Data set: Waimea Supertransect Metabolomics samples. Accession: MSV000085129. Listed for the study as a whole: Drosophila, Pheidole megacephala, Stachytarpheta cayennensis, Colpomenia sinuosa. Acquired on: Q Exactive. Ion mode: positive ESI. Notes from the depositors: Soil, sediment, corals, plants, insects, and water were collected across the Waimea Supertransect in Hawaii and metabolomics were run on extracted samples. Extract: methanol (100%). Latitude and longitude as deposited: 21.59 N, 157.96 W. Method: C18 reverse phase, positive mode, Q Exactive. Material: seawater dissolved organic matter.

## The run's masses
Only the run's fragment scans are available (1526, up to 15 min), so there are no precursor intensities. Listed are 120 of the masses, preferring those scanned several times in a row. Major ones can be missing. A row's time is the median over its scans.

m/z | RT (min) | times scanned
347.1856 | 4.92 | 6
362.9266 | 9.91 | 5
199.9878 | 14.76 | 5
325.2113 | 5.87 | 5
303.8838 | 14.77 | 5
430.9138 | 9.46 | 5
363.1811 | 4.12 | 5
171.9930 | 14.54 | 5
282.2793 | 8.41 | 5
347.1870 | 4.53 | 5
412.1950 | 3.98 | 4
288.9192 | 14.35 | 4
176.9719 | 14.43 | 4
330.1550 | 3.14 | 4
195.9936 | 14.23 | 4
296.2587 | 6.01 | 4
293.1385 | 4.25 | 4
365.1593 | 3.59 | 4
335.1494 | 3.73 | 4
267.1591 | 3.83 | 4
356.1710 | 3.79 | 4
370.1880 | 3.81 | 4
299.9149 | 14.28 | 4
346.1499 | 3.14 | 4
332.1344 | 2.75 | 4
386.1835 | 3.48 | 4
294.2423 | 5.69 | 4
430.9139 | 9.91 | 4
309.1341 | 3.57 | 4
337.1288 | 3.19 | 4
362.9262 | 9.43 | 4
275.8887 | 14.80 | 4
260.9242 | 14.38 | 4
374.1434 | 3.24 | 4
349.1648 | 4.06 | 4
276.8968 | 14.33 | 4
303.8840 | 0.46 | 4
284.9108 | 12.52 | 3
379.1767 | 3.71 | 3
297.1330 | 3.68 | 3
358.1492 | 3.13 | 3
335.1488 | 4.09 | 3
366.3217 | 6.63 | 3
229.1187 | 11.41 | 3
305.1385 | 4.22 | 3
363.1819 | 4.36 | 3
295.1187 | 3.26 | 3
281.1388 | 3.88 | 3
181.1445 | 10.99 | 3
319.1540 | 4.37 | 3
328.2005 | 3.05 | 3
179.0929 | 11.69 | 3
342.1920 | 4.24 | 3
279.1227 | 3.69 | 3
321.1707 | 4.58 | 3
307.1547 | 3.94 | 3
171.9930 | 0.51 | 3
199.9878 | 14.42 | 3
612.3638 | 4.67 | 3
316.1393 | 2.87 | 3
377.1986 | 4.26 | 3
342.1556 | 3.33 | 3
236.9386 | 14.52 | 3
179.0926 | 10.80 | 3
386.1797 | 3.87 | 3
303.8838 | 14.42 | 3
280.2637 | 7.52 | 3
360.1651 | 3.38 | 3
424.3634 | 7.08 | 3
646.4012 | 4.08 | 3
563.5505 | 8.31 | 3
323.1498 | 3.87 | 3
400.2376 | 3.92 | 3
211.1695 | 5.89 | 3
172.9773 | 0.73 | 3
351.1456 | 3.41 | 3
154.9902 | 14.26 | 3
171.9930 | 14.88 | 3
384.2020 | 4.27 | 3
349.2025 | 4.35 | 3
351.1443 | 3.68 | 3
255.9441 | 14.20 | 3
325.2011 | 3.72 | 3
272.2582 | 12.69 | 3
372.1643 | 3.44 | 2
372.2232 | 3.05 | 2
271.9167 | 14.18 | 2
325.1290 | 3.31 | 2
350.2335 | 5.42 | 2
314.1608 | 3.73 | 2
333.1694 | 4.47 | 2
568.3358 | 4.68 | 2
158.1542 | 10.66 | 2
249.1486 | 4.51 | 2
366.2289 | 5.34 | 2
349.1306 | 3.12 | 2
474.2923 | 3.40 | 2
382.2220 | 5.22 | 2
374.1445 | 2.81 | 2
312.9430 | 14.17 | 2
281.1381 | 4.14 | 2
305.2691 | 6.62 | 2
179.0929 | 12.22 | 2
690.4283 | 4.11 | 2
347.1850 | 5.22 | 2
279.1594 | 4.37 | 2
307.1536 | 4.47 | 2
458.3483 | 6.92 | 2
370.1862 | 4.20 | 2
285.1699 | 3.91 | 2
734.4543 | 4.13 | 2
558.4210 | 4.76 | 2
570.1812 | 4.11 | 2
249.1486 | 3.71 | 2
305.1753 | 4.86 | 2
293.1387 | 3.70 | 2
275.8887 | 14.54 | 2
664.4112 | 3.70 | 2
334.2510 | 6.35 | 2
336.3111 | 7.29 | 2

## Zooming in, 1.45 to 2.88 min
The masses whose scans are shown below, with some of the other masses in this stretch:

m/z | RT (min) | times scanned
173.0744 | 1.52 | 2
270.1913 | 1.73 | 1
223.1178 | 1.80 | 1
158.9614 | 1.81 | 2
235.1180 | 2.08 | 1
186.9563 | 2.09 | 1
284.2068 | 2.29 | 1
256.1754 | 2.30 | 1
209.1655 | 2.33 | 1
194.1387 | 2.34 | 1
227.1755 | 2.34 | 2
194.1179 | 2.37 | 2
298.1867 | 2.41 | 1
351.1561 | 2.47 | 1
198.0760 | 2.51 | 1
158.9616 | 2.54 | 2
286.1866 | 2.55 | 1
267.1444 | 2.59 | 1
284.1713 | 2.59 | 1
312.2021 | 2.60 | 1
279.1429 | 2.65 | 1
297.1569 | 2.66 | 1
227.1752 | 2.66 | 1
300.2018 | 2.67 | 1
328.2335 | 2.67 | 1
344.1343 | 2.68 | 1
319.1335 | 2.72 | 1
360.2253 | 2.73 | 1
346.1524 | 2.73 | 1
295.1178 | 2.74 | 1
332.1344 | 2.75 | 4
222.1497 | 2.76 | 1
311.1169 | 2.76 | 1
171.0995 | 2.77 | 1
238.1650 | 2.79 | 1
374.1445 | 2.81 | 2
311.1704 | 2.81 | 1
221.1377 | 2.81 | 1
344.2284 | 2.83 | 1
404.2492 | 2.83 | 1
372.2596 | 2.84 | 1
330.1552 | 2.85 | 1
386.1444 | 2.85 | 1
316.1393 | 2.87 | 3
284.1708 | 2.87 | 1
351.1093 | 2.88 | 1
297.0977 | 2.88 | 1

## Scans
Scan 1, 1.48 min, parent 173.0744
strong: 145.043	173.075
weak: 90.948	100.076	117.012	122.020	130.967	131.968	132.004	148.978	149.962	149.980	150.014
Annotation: Likely formula C7H12N2OS ([M+H]+, ion C7H13N2OS+). Estimated probability 0.88.
Assigned peaks:
  100.076 C5H10NO+ (C2H3NS lost)
  117.012 C3H5N2OS+ (C4H8 lost)
  145.043 C5H9N2OS+ (C2H4 lost)
  173.075 precursor
Candidates for C7H12N2OS [M+H]+, with the chance of each:
  3-ethyl-2-ethylimino-1,3-thiazolidin-4-one, CCN=C1SCC(=O)N1CC, p=13%
  1,3-diethyl-2-sulfanylideneimidazolidin-4-one, CCN1CC(=O)N(CC)C1=S, p=9%
  not listed, p=78%

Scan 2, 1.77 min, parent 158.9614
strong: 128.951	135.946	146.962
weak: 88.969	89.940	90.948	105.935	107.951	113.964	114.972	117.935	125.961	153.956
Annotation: Likely salt cluster ion. Estimated probability 0.80.

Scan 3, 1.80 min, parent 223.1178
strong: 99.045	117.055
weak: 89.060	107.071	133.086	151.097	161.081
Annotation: Likely formula C9H18O6 ([M+H]+, ion C9H19O6+). Estimated probability 0.99.
Assigned peaks:
  89.060 C4H9O2+ (C5H10O4 lost)
  99.045 C5H7O2+
  117.055 C5H9O3+ (C4H10O3 lost)
  133.086 C6H13O3+ (C3H6O3 lost)
  151.097 C6H15O4+ (C3H4O2 lost)
Candidates for C9H18O6 [M+H]+, with the chance of each:
  2-[2-(2-hydroxyethoxy)ethoxy]ethyl 2-hydroxypropanoate, CC(O)C(=O)OCCOCCOCCO, p=21%
  O=C(CCO)OCCOCCOCCO (in silico), p=12%
  not listed, p=67%

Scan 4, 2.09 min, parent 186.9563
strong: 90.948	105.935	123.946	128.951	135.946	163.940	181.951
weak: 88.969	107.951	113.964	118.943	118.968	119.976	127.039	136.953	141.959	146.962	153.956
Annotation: Likely inorganic or metal-containing ion. Estimated probability 0.80.

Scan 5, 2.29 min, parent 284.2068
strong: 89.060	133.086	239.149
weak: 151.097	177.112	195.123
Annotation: Tentatively 3,6,9,12,15-Pentaoxaheptadecan-1-ol, CCOCCOCCOCCOCCOCCO (C12H26O6, [M+NH4]+). Estimated probability 0.55. Likely class: Organooxygen compounds.
Assigned peaks:
  89.060 C4H9O2+
  133.086 C6H13O3+
  151.097 C6H15O4+ (C6H15NO2 lost)
  195.123 C8H19O5+ (C4H11NO lost)
  239.149 C10H23O6+ (C2H7N lost)
Candidates for C12H26O6 [M+NH4]+, with the chance of each:
  3,6,9,12,15-Pentaoxaheptadecan-1-ol, CCOCCOCCOCCOCCOCCO, p=55%
  not listed, p=45%

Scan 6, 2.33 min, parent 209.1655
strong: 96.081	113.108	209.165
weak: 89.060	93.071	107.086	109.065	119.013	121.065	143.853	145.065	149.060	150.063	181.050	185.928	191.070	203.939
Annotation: Tentative composition C12H21N2O+. Estimated probability 0.83.
Assigned peaks:
  93.071 C7H9+ (C5H12N2O lost)
  96.081 C6H10N+ (C6H11NO lost)
  107.086 C8H11+ (C4H10N2O lost)
  109.065 C7H9O+ (C5H12N2 lost)
  113.108 C6H13N2+ (C6H8O lost)
  121.065 C8H9O+ (C4H12N2 lost)
  209.165 precursor
Candidates for C12H22N2O2 [M+H-H2O]+, with the chance of each:
  1,8-diazacyclotetradeca-7,14-diene-7,14-diol, OC1=NCCCCCC(O)=NCCCCC1, p=19%
  not listed, p=81%

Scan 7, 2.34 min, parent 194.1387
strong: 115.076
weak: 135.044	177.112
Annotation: Likely formula C8H16O4 ([M+NH4]+, ion C8H20NO4+). Estimated probability 1.00.
Assigned peaks:
  115.076 C6H11O2+
  177.112 C8H17O4+ (NH3 lost)
Candidates for C8H16O4 [M+NH4]+, with the chance of each:
  2-(2-hydroxyethoxy)ethyl 2-methylpropanoate, CC(C)C(=O)OCCOCCO, p=13%
  2-(2-hydroxyethoxy)ethyl butanoate, CCCC(=O)OCCOCCO, p=9%
  2-[2-(1,3-dioxolan-2-yl)propoxy]ethanol, CC(COCCO)C1OCCO1, p=4%
  not listed, p=74%

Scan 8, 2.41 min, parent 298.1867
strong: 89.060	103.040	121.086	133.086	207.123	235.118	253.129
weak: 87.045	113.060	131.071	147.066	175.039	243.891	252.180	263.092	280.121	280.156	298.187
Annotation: The ion is C12H28NO7+. Estimated probability 1.00. Likely class: Carboxylic acids and derivatives.
Assigned peaks:
  87.045 C4H7O2+
  89.060 C4H9O2+
  103.040 C4H7O3+
  113.060 C6H9O2+
  121.086 C5H13O3+ (C7H15NO4 lost)
  131.071 C6H11O3+
  133.086 C6H13O3+ (C6H15NO4 lost)
  147.066 C6H11O4+
  207.123 C9H19O5+ (C3H9NO2 lost)
  235.118 C10H19O6+
  253.129 C10H21O7+ (C2H7N lost)
  298.187 precursor

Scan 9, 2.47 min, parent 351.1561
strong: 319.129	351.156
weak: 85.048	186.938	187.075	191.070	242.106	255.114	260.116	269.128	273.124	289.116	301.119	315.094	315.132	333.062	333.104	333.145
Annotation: Likely formula C17H22N2O6 ([M+H]+, ion C17H23N2O6+). Estimated probability 0.86.
Assigned peaks:
  273.124 C15H17N2O3+ (C2H6O3 lost)
  301.119 C16H17N2O4+
  319.129 C16H19N2O5+ (CH4O lost)
  333.145 C17H21N2O5+ (H2O lost)
  351.156 precursor

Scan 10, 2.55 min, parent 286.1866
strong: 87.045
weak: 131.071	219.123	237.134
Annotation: Likely formula C11H24O7 ([M+NH4]+, ion C11H28NO7+). Estimated probability 0.71.
Assigned peaks:
  87.045 C4H7O2+
  131.071 C6H11O3+
  219.123 C10H19O5+
  237.134 C10H21O6+
Candidates for C11H24O7 [M+NH4]+, with the chance of each:
  COC(O)COCCOCCOCCOCCO, p=15%
  not listed, p=85%

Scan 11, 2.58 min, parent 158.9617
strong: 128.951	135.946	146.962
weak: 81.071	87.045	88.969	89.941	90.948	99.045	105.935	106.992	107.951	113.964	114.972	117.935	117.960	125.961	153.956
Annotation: Likely salt cluster ion. Estimated probability 0.80.

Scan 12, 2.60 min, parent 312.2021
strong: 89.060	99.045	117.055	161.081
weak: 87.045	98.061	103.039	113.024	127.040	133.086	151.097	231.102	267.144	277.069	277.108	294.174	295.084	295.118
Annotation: Tentative composition C13H30NO7+. This ion alone may not settle the call. Estimated probability 0.53.
Assigned peaks:
  87.045 C4H7O2+
  89.060 C4H9O2+
  98.061 C5H8NO+
  99.045 C5H7O2+
  103.039 C4H7O3+
  113.024 C5H5O3+
  117.055 C5H9O3+
  127.040 C6H7O3+
  133.086 C6H13O3+ (C7H17NO4 lost)
  151.097 C6H15O4+ (C7H15NO3 lost)
  161.081 C7H13O4+
  267.144 C11H23O7+ (C2H7N lost)

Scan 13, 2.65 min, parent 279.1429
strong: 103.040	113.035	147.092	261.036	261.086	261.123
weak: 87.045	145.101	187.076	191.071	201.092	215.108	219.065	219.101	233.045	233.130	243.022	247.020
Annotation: By mass alone: 145.101 C11H13+, 113.035 C4H5N2O2+, 103.040 C4H7O3+, 87.045 C4H7O2+.

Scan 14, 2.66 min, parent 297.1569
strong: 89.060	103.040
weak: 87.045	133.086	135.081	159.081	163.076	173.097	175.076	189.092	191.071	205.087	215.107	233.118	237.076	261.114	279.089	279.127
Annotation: By mass alone: 103.040 C4H7O3+, 89.060 C4H9O2+, 87.045 C4H7O2+. Commonly read as 89.060 (polyethylene glycol unit), though other structures fit.

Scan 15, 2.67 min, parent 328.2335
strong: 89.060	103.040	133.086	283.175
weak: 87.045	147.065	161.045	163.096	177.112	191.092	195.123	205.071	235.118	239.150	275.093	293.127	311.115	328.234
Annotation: Likely formula C14H30O7 ([M+NH4]+, ion C14H34NO7+). Estimated probability 0.89. Likely class: Organooxygen compounds.
Assigned peaks:
  87.045 C4H7O2+
  89.060 C4H9O2+
  103.040 C4H7O3+
  133.086 C6H13O3+
  147.065 C6H11O4+
  161.045 C6H9O5+
  163.096 C7H15O4+
  177.112 C8H17O4+
  195.123 C8H19O5+ (C6H15NO2 lost)
  239.150 C10H23O6+ (C4H11NO lost)
  283.175 C12H27O7+ (C2H7N lost)
  328.234 precursor

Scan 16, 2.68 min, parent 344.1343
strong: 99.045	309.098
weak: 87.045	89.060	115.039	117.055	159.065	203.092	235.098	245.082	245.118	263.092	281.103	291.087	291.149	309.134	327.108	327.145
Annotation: Likely formula C15H18O8 ([M+NH4]+, ion C15H22NO8+). Estimated probability 0.95.
Assigned peaks:
  87.045 C4H7O2+
  89.060 C4H9O2+
  99.045 C5H7O2+
  115.039 C5H7O3+
  117.055 C5H9O3+
  159.065 C7H11O4+ (C8H11NO4 lost)
  203.092 C9H15O5+ (C6H7NO3 lost)
  235.098 C13H15O4+ (C2H7NO4 lost)
  245.082 C14H13O4+
  263.092 C14H15O5+
  281.103 C14H17O6+ (CH5NO2 lost)
  291.087 C15H15O6+ (2 H2O + NH3 lost)
  309.098 C15H17O7+ (H2O + NH3 lost)
  327.108 C15H19O8+ (NH3 lost)

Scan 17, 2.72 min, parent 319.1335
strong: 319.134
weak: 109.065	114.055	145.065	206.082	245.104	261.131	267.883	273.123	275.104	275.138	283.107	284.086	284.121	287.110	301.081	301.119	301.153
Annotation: By mass alone: 114.055 C5H8NO2+.

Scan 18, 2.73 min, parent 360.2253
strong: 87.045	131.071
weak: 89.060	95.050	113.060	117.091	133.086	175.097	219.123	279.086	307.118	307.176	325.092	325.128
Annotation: By mass alone: 89.060 C4H9O2+, 87.045 C4H7O2+.

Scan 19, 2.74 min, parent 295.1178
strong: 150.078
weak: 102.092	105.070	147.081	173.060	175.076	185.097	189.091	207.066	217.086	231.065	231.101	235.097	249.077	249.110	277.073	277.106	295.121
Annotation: Tentative composition C15H19O6+. Some main peaks are unassigned, so the spectrum may be mixed.

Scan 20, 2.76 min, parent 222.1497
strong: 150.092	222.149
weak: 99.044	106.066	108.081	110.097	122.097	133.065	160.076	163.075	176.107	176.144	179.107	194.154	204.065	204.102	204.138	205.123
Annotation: The ion is C13H20NO2+. Estimated probability 1.00.
Assigned peaks:
  99.044 C5H7O2+ (C8H13N lost)
  106.066 C7H8N+ (C6H12O2 lost)
  108.081 C7H10N+ (C6H10O2 lost)
  110.097 C7H12N+ (C6H8O2 lost)
  122.097 C8H12N+ (C5H8O2 lost)
  133.065 C9H9O+ (C4H11NO lost)
  150.092 C9H12NO+ (C4H8O lost)
  160.076 C10H10NO+
  163.075 C10H11O2+ (C3H9N lost)
  176.107 C11H14NO+ (C2H6O lost)
  176.144 C12H18N+ (CH2O2 lost)
  179.107 C11H15O2+ (C2H5N lost)
  194.154 C12H20NO+ (CO lost)
  205.123 C13H17O2+ (NH3 lost)
  222.149 precursor

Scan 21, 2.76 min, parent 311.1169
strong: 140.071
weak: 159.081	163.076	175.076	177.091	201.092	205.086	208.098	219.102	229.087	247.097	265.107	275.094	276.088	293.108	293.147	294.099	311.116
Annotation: Reads as calcium adduct ion (CaC11H26NO4Cl+). Estimated probability 0.58.

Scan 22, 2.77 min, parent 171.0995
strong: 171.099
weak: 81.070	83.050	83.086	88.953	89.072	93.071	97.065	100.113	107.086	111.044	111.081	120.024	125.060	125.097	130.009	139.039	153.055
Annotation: By mass alone: 97.065 C6H9O+.

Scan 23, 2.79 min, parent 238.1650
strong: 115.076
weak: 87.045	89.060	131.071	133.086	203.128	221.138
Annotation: The ion is C10H24NO5+. Estimated probability 1.00.
Assigned peaks:
  87.045 C4H7O2+
  89.060 C4H9O2+ (C6H15NO3 lost)
  115.076 C6H11O2+
  133.086 C6H13O3+ (C4H11NO2 lost)
  203.128 C10H19O4+ (H2O + NH3 lost)

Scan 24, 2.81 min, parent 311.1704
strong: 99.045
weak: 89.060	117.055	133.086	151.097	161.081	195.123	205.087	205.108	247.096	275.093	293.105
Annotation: Likely formula C13H26O8 ([M+H]+, ion C13H27O8+). Estimated probability 0.85.
Assigned peaks:
  89.060 C4H9O2+
  99.045 C5H7O2+
  117.055 C5H9O3+ (C8H18O5 lost)
  133.086 C6H13O3+ (C7H14O5 lost)
  151.097 C6H15O4+ (C7H12O4 lost)
  161.081 C7H13O4+ (C6H14O4 lost)
  195.123 C8H19O5+ (C5H8O3 lost)
  205.108 C9H17O5+ (C4H10O3 lost)
Candidates for C13H26O8 [M+H]+, with the chance of each:
  O=C(O)CCOCCOCCOCCOCCOCCO, p=18%
  O=C(CCOCCOCCOCCOCCO)OCCO (in silico), p=8%
  O=C(CCOCCOCCOCCO)OCCOCCO (in silico), p=3%
  not listed, p=71%

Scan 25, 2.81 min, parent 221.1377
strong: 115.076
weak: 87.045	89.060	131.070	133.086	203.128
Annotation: Likely formula C10H20O5 ([M+H]+, ion C10H21O5+). Estimated probability 0.92. Likely class: Organooxygen compounds.
Assigned peaks:
  87.045 C4H7O2+ (C6H14O3 lost)
  89.060 C4H9O2+ (C6H12O3 lost)
  115.076 C6H11O2+ (C4H10O3 lost)
  133.086 C6H13O3+ (C4H8O2 lost)
Candidates for C10H20O5 [M+H]+, with the chance of each:
  4-[2-[2-(2-hydroxyethoxy)ethoxy]ethoxy]butan-2-one, CC(=O)CCOCCOCCOCCO, p=46%
  2-[2-[2-(2-ethenoxyethoxy)ethoxy]ethoxy]ethanol, C=COCCOCCOCCOCCO, p=9%
  not listed, p=45%

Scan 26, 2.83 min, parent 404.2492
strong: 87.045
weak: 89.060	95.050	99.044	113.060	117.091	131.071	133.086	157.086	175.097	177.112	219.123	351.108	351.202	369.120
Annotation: Tentative composition C16H38NO10+. This ion alone may not settle the call. Estimated probability 0.67.
Assigned peaks:
  87.045 C4H7O2+
  89.060 C4H9O2+
  113.060 C6H9O2+
  131.071 C6H11O3+
  133.086 C6H13O3+
  175.097 C8H15O4+
  351.202 C16H31O8+ (2 H2O + NH3 lost)

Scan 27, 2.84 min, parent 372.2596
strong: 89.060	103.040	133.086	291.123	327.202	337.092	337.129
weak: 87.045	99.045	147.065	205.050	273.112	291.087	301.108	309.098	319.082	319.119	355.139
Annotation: Likely formula C16H34O8 ([M+NH4]+, ion C16H38NO8+). Estimated probability 0.90. Likely class: Organooxygen compounds.
Assigned peaks:
  87.045 C4H7O2+
  89.060 C4H9O2+
  99.045 C5H7O2+
  103.040 C4H7O3+
  133.086 C6H13O3+
  147.065 C6H11O4+
  327.202 C14H31O8+ (C2H7N lost)

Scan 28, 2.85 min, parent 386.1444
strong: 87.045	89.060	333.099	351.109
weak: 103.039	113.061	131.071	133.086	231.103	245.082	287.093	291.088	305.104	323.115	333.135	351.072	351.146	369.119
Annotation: Likely formula C17H20O9 ([M+NH4]+, ion C17H24NO9+). Estimated probability 0.92.
Assigned peaks:
  87.045 C4H7O2+
  89.060 C4H9O2+
  103.039 C4H7O3+
  113.061 C6H9O2+
  131.071 C6H11O3+
  133.086 C6H13O3+
  231.103 C14H15O3+ (C3H9NO6 lost)
  245.082 C14H13O4+
  287.093 C16H15O5+
  291.088 C15H15O6+
  305.104 C16H17O6+
  323.115 C16H19O7+ (CH5NO2 lost)
  333.099 C17H17O7+ (2 H2O + NH3 lost)
  351.109 C17H19O8+ (H2O + NH3 lost)
  369.119 C17H21O9+ (NH3 lost)

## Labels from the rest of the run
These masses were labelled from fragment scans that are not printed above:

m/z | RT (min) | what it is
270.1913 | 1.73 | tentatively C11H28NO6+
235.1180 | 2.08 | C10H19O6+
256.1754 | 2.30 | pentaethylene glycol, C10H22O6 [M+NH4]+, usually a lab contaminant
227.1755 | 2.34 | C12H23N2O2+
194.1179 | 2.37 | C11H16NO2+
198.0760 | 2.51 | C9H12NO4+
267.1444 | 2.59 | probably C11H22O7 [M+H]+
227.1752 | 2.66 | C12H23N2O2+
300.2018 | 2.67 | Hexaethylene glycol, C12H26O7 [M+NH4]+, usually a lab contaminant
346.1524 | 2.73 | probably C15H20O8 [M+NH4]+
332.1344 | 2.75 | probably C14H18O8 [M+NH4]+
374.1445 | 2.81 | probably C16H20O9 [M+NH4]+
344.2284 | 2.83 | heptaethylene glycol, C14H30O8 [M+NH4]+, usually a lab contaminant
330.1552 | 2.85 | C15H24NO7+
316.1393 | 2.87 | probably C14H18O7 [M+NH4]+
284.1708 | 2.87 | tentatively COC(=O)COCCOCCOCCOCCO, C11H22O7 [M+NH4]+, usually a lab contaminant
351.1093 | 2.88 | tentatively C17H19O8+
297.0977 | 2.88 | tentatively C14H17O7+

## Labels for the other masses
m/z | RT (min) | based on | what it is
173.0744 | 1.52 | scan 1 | probably C7H12N2OS [M+H]+
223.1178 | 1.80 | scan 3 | probably C9H18O6 [M+H]+
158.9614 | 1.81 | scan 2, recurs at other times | probably a salt cluster ion (perhaps background, or a peak's tail)
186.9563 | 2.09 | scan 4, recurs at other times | probably an inorganic or metal-containing ion (perhaps background, or a peak's tail)
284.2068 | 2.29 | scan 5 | tentatively 3,6,9,12,15-Pentaoxaheptadecan-1-ol, C12H26O6 [M+NH4]+, usually a lab contaminant
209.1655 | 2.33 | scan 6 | tentatively C12H21N2O+
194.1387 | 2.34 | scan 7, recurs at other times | probably C8H16O4 [M+NH4]+ (perhaps background, or a peak's tail)
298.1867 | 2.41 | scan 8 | C12H28NO7+
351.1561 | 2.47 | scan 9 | probably C17H22N2O6 [M+H]+
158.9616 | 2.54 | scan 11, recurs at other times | probably a salt cluster ion (perhaps background, or a peak's tail)
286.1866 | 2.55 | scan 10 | probably C11H24O7 [M+NH4]+
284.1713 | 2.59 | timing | probably [M+NH4]+ of the molecule that gives 267.1444 (C11H22O7)
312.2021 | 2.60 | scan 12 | tentatively C13H30NO7+
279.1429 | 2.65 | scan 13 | unassigned
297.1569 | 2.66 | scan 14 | unassigned
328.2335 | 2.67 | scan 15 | probably C14H30O7 [M+NH4]+
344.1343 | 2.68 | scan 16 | probably C15H18O8 [M+NH4]+
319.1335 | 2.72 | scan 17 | unassigned
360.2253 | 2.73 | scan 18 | unassigned
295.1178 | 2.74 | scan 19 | tentatively C15H19O6+ (the spectrum may be mixed)
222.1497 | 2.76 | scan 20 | C13H20NO2+
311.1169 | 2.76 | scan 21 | probably a calcium adduct ion
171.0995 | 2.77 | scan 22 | unassigned
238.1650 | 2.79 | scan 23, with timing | probably [M+NH4]+ of the molecule that gives 221.1377 (C10H20O5)
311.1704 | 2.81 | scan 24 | probably C13H26O8 [M+H]+
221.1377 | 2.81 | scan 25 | probably C10H20O5 [M+H]+
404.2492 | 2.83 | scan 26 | tentatively C16H38NO10+
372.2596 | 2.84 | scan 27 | probably C16H34O8 [M+NH4]+
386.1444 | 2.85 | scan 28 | probably C17H20O9 [M+NH4]+

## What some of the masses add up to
- At 2.59 min, 2 masses probably come from one molecule, C11H22O7: 267.1444 [M+H]+ and 284.1713 [M+NH4]+.
- At 2.81 min, 2 masses probably come from one molecule, C10H20O5: 221.1377 [M+H]+ and 238.1650 [M+NH4]+.